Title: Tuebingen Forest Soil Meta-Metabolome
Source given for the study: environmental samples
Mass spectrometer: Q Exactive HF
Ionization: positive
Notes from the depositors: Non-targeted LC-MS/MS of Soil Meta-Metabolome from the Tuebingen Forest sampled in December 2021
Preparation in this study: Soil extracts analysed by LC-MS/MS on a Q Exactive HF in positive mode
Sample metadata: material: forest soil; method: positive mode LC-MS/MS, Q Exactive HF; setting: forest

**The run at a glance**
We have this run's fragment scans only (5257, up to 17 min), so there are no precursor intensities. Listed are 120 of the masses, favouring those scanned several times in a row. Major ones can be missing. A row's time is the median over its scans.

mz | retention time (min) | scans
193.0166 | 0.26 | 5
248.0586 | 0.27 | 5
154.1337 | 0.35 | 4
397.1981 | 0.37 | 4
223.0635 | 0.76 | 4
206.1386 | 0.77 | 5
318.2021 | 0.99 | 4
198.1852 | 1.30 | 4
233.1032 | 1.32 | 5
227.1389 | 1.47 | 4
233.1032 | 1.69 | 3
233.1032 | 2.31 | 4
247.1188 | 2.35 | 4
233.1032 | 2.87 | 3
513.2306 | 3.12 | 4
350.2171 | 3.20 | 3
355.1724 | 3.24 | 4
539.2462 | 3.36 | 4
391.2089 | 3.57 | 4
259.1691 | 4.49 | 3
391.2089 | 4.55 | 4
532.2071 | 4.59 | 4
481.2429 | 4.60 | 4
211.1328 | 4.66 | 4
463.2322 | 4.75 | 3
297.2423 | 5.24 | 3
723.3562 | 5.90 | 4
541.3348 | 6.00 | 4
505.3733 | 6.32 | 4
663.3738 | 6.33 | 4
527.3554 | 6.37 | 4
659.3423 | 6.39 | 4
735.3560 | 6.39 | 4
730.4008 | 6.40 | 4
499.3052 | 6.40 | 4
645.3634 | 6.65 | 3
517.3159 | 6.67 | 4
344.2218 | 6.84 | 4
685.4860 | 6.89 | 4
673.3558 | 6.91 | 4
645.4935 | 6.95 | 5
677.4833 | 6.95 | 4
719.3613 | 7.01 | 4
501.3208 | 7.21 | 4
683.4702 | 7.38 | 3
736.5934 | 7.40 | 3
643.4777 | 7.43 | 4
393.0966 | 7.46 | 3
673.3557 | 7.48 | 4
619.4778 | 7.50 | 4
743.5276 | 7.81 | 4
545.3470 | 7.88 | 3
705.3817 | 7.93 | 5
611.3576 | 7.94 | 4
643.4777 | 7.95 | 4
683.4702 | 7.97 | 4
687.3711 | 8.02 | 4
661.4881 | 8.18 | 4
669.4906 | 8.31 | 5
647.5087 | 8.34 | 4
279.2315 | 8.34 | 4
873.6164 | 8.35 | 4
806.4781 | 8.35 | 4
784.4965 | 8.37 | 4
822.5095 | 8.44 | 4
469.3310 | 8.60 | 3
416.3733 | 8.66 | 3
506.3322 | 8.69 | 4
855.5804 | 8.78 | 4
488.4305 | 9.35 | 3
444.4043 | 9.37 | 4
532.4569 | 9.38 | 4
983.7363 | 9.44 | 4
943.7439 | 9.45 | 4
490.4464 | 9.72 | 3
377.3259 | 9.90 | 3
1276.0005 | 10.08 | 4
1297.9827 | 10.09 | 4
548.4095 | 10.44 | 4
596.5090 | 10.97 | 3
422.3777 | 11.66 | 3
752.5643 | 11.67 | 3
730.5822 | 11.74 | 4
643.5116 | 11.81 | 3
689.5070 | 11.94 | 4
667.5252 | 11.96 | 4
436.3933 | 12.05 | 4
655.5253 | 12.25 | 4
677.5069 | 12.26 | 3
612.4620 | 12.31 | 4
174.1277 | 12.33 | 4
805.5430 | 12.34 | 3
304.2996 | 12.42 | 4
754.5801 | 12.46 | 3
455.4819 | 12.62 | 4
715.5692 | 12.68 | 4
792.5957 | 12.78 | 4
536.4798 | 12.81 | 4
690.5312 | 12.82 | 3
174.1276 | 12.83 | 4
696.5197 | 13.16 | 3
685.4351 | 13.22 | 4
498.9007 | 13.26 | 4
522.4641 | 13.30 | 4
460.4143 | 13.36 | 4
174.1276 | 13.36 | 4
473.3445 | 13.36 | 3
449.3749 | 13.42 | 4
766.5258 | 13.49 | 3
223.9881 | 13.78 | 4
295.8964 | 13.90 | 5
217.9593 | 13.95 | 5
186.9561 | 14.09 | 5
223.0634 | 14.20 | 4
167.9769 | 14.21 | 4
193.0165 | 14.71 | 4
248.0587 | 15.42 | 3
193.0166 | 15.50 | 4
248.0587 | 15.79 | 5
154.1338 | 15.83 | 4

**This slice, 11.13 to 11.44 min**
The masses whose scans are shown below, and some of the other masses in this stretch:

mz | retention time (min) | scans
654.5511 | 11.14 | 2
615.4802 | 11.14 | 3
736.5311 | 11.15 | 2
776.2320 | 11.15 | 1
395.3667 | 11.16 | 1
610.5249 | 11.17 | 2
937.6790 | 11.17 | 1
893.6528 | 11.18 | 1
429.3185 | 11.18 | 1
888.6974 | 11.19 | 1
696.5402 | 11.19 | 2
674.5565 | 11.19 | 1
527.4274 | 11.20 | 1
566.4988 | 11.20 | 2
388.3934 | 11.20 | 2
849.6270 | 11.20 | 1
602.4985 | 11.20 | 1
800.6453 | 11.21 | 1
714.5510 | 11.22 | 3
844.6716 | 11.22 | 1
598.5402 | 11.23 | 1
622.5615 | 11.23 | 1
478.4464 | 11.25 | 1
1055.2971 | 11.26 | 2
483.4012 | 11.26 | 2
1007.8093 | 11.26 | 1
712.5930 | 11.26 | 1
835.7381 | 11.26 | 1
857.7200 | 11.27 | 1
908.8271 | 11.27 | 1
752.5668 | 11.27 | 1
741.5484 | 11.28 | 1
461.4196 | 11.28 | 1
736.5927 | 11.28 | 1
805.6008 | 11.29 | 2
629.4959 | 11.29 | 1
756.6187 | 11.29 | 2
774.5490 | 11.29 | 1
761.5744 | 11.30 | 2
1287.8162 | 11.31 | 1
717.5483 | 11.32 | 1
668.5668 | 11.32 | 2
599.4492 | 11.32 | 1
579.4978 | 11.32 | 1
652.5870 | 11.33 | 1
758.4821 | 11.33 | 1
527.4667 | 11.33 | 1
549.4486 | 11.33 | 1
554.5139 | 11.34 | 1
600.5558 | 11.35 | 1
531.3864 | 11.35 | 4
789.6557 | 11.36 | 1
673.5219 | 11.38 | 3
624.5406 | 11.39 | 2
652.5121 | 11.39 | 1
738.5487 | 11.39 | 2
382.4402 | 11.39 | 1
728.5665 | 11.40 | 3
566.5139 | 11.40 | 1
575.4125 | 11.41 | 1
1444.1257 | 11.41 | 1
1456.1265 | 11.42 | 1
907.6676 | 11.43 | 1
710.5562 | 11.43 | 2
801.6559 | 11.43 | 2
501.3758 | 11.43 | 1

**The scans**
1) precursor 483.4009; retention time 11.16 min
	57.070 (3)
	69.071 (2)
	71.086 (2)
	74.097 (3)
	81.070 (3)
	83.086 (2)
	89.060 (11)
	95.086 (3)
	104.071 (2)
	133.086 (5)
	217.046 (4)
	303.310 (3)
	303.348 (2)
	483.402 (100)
Low-mass fragments fit 104.071 C4H10NO2+, 95.086 C7H11+, 89.060 C4H9O2+, 83.086 C6H11+, 74.097 C4H12N+, 71.086 C5H11+. Often a marker: 89.060 (polyethylene glycol unit); isomers are possible.

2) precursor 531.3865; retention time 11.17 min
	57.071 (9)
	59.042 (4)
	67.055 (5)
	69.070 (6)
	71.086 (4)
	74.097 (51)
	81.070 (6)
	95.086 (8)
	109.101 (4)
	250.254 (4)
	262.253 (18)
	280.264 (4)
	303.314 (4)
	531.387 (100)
The ion is C27H56NaO8+. Another ion of the same compound would help confirm this.

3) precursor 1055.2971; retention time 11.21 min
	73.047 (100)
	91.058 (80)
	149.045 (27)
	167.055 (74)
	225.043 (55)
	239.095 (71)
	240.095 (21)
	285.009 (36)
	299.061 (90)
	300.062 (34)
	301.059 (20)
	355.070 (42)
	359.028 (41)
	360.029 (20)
Likely siloxane background ion. (p = 0.95)

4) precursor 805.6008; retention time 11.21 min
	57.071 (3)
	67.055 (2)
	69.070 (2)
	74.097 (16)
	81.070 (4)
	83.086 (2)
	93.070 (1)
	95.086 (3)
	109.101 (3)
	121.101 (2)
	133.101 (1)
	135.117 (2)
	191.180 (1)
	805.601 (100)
Ion C42H86NaO12+, likely [M+Na]+ of C42H86O12; structure open. Another ion of the same compound would help confirm this. (p = 0.87).
Peak assignments:
57.071 C4H9+
67.055 C5H7+
69.070 C5H9+
81.070 C6H9+
83.086 C6H11+
93.070 C7H9+
95.086 C7H11+
109.101 C8H13+
191.180 C14H23+
805.601 C42H86NaO12+ (precursor)

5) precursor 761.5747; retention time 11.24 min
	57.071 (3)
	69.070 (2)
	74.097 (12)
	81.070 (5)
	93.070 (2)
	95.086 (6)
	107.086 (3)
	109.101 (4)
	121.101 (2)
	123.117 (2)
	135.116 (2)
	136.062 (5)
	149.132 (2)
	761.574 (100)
Ion C40H82NaO11+, likely [M+Na]+ of C40H82O11; structure open. (p = 0.82). Class: Organooxygen compounds. Another ion of the same compound would help confirm this.
Peak assignments:
57.071 C4H9+
69.070 C5H9+
81.070 C6H9+
93.070 C7H9+
95.086 C7H11+
107.086 C8H11+
109.101 C8H13+
149.132 C11H17+
761.574 C40H82NaO11+ (precursor)

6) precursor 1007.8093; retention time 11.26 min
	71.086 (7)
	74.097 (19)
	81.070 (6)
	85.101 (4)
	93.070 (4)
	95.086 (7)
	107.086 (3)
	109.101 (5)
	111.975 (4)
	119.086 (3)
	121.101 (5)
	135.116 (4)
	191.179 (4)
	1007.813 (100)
Low-mass fragments fit 119.086 C9H11+, 109.101 C8H13+, 107.086 C8H11+, 95.086 C7H11+, 93.070 C7H9+, 85.101 C6H13+, 81.070 C6H9+, 71.086 C5H11+.

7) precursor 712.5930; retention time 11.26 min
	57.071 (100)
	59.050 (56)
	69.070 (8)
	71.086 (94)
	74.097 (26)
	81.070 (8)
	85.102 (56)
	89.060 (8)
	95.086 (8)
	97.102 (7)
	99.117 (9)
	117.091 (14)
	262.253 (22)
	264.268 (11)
The ion is C38H82NO10+. (p = 0.98). Class: Organooxygen compounds.
Peak assignments:
57.071 C4H9+
59.050 C3H7O+
69.070 C5H9+
71.086 C5H11+
81.070 C6H9+
85.102 C6H13+
95.086 C7H11+
97.102 C7H13+
99.117 C7H15+
117.091 C6H13O2+
262.253 C18H32N+

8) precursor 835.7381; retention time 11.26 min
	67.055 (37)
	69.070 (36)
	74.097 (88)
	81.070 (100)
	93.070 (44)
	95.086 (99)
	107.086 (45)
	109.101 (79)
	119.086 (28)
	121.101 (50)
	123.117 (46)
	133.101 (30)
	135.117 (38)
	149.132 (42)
Low-mass fragments fit 149.132 C11H17+, 119.086 C9H11+, 109.101 C8H13+, 107.086 C8H11+, 95.086 C7H11+, 93.070 C7H9+, 81.070 C6H9+, 74.097 C4H12N+.

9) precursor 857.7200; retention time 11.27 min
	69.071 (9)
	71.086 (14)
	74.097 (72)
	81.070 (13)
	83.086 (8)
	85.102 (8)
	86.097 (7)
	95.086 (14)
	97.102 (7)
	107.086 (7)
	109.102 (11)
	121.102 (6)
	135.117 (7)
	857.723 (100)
Low-mass fragments fit 109.102 C8H13+, 107.086 C8H11+, 95.086 C7H11+, 81.070 C6H9+.

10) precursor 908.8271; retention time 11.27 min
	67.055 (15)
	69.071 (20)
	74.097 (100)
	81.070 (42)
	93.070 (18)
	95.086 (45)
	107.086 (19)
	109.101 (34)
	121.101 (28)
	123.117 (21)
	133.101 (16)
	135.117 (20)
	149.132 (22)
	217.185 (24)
Low-mass fragments fit 149.132 C11H17+, 109.101 C8H13+, 107.086 C8H11+, 95.086 C7H11+, 93.070 C7H9+, 67.055 C5H7+.

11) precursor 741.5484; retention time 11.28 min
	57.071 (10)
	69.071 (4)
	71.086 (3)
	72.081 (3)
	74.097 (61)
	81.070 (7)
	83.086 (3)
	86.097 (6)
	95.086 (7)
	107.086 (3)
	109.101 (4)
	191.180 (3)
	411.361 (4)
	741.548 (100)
Low-mass fragments fit 109.101 C8H13+, 95.086 C7H11+, 86.097 C5H12N+, 83.086 C6H11+, 81.070 C6H9+, 72.081 C4H10N+.

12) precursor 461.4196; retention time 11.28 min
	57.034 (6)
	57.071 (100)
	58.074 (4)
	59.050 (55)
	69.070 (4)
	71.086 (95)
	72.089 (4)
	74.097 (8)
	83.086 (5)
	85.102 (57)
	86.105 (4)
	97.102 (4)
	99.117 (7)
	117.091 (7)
Tentative composition C27H57O5+. (p = 0.69).
Structure candidates for C27H56O5 [M+H]+, most likely first:
CCCCCCCCCCCCCCCOCC(C)OCC(C)OCC(C)OCC(C)O (in silico), p=0.15
other, p=0.85
Peak assignments:
57.034 C3H5O+
57.071 C4H9+
59.050 C3H7O+
69.070 C5H9+
71.086 C5H11+
83.086 C6H11+
85.102 C6H13+
97.102 C7H13+
99.117 C7H15+
117.091 C6H13O2+

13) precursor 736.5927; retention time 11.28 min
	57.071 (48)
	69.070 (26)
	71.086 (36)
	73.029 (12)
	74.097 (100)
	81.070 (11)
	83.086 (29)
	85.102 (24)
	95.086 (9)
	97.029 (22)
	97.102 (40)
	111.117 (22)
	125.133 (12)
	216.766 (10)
Low-mass fragments fit 125.133 C9H17+, 111.117 C8H15+, 97.102 C7H13+, 97.029 C5H5O2+, 95.086 C7H11+, 83.086 C6H11+, 73.029 C3H5O2+.

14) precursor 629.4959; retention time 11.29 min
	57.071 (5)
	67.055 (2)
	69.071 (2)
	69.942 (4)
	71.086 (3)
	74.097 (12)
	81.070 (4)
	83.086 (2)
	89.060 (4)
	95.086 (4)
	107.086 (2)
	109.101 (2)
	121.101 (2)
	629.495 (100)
Low-mass fragments fit 109.101 C8H13+, 107.086 C8H11+, 95.086 C7H11+, 89.060 C4H9O2+, 83.086 C6H11+, 81.070 C6H9+, 74.097 C4H12N+, 67.055 C5H7+. Often a marker: 89.060 (polyethylene glycol unit); isomers are possible.

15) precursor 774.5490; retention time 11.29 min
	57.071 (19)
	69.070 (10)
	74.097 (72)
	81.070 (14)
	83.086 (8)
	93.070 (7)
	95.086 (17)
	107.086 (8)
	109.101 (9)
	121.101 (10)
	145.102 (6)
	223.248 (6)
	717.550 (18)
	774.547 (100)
Low-mass fragments fit 109.101 C8H13+, 107.086 C8H11+, 95.086 C7H11+, 93.070 C7H9+, 83.086 C6H11+, 81.070 C6H9+, 69.070 C5H9+.

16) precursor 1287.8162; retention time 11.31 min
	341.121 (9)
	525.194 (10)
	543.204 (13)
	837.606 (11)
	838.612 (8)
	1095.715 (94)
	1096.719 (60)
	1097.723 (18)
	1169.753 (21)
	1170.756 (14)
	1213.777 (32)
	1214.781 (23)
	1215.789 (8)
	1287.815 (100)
No confident match or formula.

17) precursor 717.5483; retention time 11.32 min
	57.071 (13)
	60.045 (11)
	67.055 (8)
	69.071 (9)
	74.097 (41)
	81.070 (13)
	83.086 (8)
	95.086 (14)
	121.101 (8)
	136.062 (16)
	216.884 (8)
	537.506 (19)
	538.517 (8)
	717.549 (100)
The ion is C38H78NaO10+. Another ion of the same compound would help confirm this.

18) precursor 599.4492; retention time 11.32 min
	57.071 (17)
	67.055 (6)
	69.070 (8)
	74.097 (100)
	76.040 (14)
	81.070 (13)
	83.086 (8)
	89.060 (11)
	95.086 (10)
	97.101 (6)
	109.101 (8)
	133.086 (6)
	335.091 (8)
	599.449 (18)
Low-mass fragments fit 109.101 C8H13+, 97.101 C7H13+, 95.086 C7H11+, 89.060 C4H9O2+, 83.086 C6H11+, 76.040 C2H6NO2+, 74.097 C4H12N+.

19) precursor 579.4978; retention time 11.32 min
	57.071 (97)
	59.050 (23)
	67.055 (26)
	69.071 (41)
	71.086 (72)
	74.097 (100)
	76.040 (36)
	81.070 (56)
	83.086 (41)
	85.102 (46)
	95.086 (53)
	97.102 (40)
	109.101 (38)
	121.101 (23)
Low-mass fragments fit 109.101 C8H13+, 97.102 C7H13+, 95.086 C7H11+, 85.102 C6H13+, 83.086 C6H11+, 76.040 C2H6NO2+.

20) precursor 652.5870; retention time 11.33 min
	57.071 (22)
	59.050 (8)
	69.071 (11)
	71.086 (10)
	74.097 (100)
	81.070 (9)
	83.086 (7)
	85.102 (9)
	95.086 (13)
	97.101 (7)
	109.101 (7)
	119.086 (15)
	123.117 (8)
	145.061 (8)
Tentative formulas, best first: C40H78NO5+ 0.68. Assuming C40H78NO5+: assigned product ions: 119.086 C9H11+, 109.101 C8H13+, 97.101 C7H13+, 95.086 C7H11+, 85.102 C6H13+, 83.086 C6H11+, 81.070 C6H9+, 71.086 C5H11+, 69.071 C5H9+, 59.050 C3H7O+, 57.071 C4H9+.

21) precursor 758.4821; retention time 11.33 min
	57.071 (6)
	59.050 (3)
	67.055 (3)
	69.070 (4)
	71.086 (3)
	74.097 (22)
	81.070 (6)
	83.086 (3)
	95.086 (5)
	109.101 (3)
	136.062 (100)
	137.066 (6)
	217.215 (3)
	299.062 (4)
Low-mass fragments fit 136.062 C5H6N5+, 95.086 C7H11+, 81.070 C6H9+. Often a marker: 136.062 (protonated adenine); isomers are possible.

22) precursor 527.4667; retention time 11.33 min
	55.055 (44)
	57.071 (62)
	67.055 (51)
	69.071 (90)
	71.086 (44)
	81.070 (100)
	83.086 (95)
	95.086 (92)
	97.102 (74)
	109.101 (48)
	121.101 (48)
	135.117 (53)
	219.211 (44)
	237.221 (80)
Ion C32H63O5+, likely [M+H]+ of C32H62O5; structure open. (p = 0.88).
Structure candidates for C32H62O5 [M+H]+, most likely first:
16-(16-hydroxyhexadecanoyloxy)hexadecanoic acid, O=C(O)CCCCCCCCCCCCCCCOC(=O)CCCCCCCCCCCCCCCO, p=0.31
16-hydroxyhexadecanoyl 16-hydroxyhexadecanoate, O=C(CCCCCCCCCCCCCCCO)OC(=O)CCCCCCCCCCCCCCCO, p=0.05
other, p=0.64
Peak assignments:
55.055 C4H7+
57.071 C4H9+
67.055 C5H7+
69.071 C5H9+
71.086 C5H11+
81.070 C6H9+
83.086 C6H11+
95.086 C7H11+
97.102 C7H13+
109.101 C8H13+
219.211 C16H27+
237.221 C16H29O+

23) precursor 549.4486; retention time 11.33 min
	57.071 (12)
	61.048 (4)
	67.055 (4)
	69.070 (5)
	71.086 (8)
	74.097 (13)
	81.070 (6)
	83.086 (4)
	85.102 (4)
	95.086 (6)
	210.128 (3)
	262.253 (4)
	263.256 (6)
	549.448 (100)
Comes out with scan 22, and the two masses fit one molecule, C32H62O5, as [M+H]+ there and [M+Na]+ here. That would make the ion C32H62NaO5+.
Peak assignments:
57.071 C4H9+
67.055 C5H7+
69.070 C5H9+
71.086 C5H11+
81.070 C6H9+
83.086 C6H11+
85.102 C6H13+
95.086 C7H11+
549.448 C32H62NaO5+ (precursor)

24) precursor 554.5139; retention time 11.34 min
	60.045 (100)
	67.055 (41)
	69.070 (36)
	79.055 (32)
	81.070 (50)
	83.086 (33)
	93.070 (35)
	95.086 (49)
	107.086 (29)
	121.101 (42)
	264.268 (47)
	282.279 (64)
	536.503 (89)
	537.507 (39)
Ion C34H68NO4+, likely [M+H]+ of C34H67NO4; structure open. (p = 0.98).
Peak assignments:
60.045 C2H6NO+
67.055 C5H7+
69.070 C5H9+
79.055 C6H7+
81.070 C6H9+
83.086 C6H11+
93.070 C7H9+
95.086 C7H11+
107.086 C8H11+
264.268 C18H34N+
282.279 C18H36NO+
536.503 C34H66NO3+ (H2O lost)

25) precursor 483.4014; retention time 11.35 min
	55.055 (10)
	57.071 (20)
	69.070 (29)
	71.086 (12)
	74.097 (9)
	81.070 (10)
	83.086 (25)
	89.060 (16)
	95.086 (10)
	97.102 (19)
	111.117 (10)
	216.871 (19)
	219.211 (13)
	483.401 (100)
Low-mass fragments fit 111.117 C8H15+, 97.102 C7H13+, 95.086 C7H11+, 89.060 C4H9O2+, 83.086 C6H11+, 81.070 C6H9+, 74.097 C4H12N+. Often a marker: 89.060 (polyethylene glycol unit); isomers are possible.

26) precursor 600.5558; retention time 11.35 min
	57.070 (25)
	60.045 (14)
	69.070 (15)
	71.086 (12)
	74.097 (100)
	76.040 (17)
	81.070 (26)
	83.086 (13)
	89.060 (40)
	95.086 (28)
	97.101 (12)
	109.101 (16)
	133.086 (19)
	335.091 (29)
Tentative composition C36H74NO5+. Another ion of the same compound would help confirm this. (p = 0.61).
Peak assignments:
57.070 C4H9+
60.045 C2H6NO+
69.070 C5H9+
71.086 C5H11+
74.097 C4H12N+
76.040 C2H6NO2+
81.070 C6H9+
83.086 C6H11+
95.086 C7H11+
97.101 C7H13+
109.101 C8H13+

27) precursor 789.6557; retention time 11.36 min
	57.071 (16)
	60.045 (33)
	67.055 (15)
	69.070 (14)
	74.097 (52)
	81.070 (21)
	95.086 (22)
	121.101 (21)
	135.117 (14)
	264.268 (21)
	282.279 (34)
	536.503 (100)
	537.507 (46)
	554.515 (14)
Low-mass fragments fit 95.086 C7H11+, 81.070 C6H9+.

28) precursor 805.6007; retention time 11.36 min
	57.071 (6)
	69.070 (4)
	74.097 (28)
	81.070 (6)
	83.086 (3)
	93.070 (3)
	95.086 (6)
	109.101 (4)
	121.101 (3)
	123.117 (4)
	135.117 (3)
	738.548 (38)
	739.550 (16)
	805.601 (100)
Tentative composition C42H86NaO12+. Another ion of the same compound would help confirm this.

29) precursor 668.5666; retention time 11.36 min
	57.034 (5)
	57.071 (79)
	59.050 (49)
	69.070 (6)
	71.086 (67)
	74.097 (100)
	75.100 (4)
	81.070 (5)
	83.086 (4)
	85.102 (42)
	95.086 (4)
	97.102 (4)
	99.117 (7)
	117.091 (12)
The ion is C36H78NO9+. (p = 0.95). Class: Organooxygen compounds.
Peak assignments:
57.034 C3H5O+
57.071 C4H9+
59.050 C3H7O+
69.070 C5H9+
71.086 C5H11+
81.070 C6H9+
83.086 C6H11+
85.102 C6H13+
95.086 C7H11+
97.102 C7H13+
99.117 C7H15+
117.091 C6H13O2+

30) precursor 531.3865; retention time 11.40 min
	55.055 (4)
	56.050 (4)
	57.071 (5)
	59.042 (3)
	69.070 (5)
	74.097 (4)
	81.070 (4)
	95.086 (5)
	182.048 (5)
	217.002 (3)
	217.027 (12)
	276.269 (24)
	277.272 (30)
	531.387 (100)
The ion is C27H56NaO8+. Another ion of the same compound would help confirm this.

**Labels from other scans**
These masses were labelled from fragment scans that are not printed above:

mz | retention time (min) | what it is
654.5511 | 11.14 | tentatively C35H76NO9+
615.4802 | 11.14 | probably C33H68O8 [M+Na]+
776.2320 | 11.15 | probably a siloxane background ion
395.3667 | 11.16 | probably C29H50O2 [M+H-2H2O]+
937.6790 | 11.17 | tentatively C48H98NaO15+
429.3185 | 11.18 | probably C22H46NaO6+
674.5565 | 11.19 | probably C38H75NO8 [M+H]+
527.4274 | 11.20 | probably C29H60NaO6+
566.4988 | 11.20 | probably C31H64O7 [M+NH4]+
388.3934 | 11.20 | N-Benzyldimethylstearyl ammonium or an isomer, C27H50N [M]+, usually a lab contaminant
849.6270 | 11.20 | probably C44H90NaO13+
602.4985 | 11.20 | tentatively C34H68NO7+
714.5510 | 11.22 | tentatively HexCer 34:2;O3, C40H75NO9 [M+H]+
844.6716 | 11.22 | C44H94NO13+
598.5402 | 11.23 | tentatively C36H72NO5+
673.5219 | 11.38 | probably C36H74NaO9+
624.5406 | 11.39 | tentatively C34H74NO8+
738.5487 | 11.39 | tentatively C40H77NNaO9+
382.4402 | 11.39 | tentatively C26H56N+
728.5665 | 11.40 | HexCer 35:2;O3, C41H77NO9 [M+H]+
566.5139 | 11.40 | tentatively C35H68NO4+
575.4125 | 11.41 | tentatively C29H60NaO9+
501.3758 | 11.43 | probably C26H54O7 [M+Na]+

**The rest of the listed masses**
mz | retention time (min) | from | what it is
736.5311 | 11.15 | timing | probably [M+Na]+ of the molecule that gives 714.5510 (tentatively HexCer 34:2;O3)
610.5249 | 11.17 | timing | probably [M+NH4]+ of the molecule that gives 615.4802 (C33H68O8)
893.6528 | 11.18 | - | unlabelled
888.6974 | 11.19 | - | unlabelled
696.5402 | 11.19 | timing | probably [M+H-H2O]+ of the molecule that gives 714.5510 (tentatively HexCer 34:2;O3)
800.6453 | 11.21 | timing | probably [M+NH4]+ of the molecule that gives 805.6008 (C42H86O12)
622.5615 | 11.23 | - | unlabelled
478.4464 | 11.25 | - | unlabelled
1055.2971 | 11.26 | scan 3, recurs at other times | probably a siloxane background ion (perhaps background, or a peak's tail)
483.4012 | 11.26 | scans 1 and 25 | unlabelled
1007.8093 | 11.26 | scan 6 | unlabelled
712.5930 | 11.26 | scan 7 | C38H82NO10+
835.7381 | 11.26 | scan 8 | unlabelled
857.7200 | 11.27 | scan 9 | unlabelled
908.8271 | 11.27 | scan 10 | unlabelled
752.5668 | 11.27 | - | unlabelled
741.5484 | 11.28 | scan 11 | unlabelled
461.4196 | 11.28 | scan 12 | tentatively C27H57O5+
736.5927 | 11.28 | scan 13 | unlabelled
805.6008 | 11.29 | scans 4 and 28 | probably C42H86O12 [M+Na]+
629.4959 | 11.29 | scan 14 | unlabelled
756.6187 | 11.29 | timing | probably [M+NH4]+ of the molecule that gives 761.5744 (C40H82O11)
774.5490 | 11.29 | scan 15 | unlabelled
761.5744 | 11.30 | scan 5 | probably C40H82O11 [M+Na]+
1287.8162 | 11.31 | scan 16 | unlabelled
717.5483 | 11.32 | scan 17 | probably C38H78NaO10+
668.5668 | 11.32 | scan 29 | C36H78NO9+
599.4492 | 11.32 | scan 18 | unlabelled
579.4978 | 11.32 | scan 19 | unlabelled
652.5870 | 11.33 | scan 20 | unlabelled
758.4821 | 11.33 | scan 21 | unlabelled
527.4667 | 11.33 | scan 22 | probably C32H62O5 [M+H]+
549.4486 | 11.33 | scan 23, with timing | probably [M+Na]+ of the molecule that gives 527.4667 (C32H62O5)
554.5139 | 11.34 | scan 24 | probably C34H67NO4 [M+H]+
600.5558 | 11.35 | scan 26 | tentatively C36H74NO5+
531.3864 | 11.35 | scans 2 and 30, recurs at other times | probably C27H56NaO8+ (perhaps background, or a peak's tail)
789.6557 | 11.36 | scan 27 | unlabelled
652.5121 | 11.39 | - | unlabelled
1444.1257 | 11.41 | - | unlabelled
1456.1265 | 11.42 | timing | probably [2M+H]+ of the molecule that gives 728.5665 (HexCer 35:2;O3)
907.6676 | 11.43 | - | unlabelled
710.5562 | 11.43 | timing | probably [M+H-H2O]+ of the molecule that gives 728.5665 (HexCer 35:2;O3)
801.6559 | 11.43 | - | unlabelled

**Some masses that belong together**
- At 11.14 min, 2 masses probably come from one molecule, C33H68O8: 615.4802 [M+Na]+ and 610.5249 [M+NH4]+.
- At 11.22 min, 3 masses probably come from one molecule, tentatively HexCer 34:2;O3 (C40H75NO9): 714.5510 [M+H]+, 736.5311 [M+Na]+ and 696.5402 [M+H-H2O]+.
- At 11.29 min, 2 masses probably come from one molecule, C42H86O12: 805.6008 [M+Na]+ and 800.6453 [M+NH4]+.
- At 11.30 min, 2 masses probably come from one molecule, C40H82O11: 761.5744 [M+Na]+ and 756.6187 [M+NH4]+.
- At 11.33 min, 2 masses probably come from one molecule, C32H62O5: 527.4667 [M+H]+ and 549.4486 [M+Na]+.
- At 11.40 min, 3 masses probably come from one molecule, HexCer 35:2;O3 (C41H77NO9): 728.5665 [M+H]+, 710.5562 [M+H-H2O]+ and 1456.1265 [2M+H]+.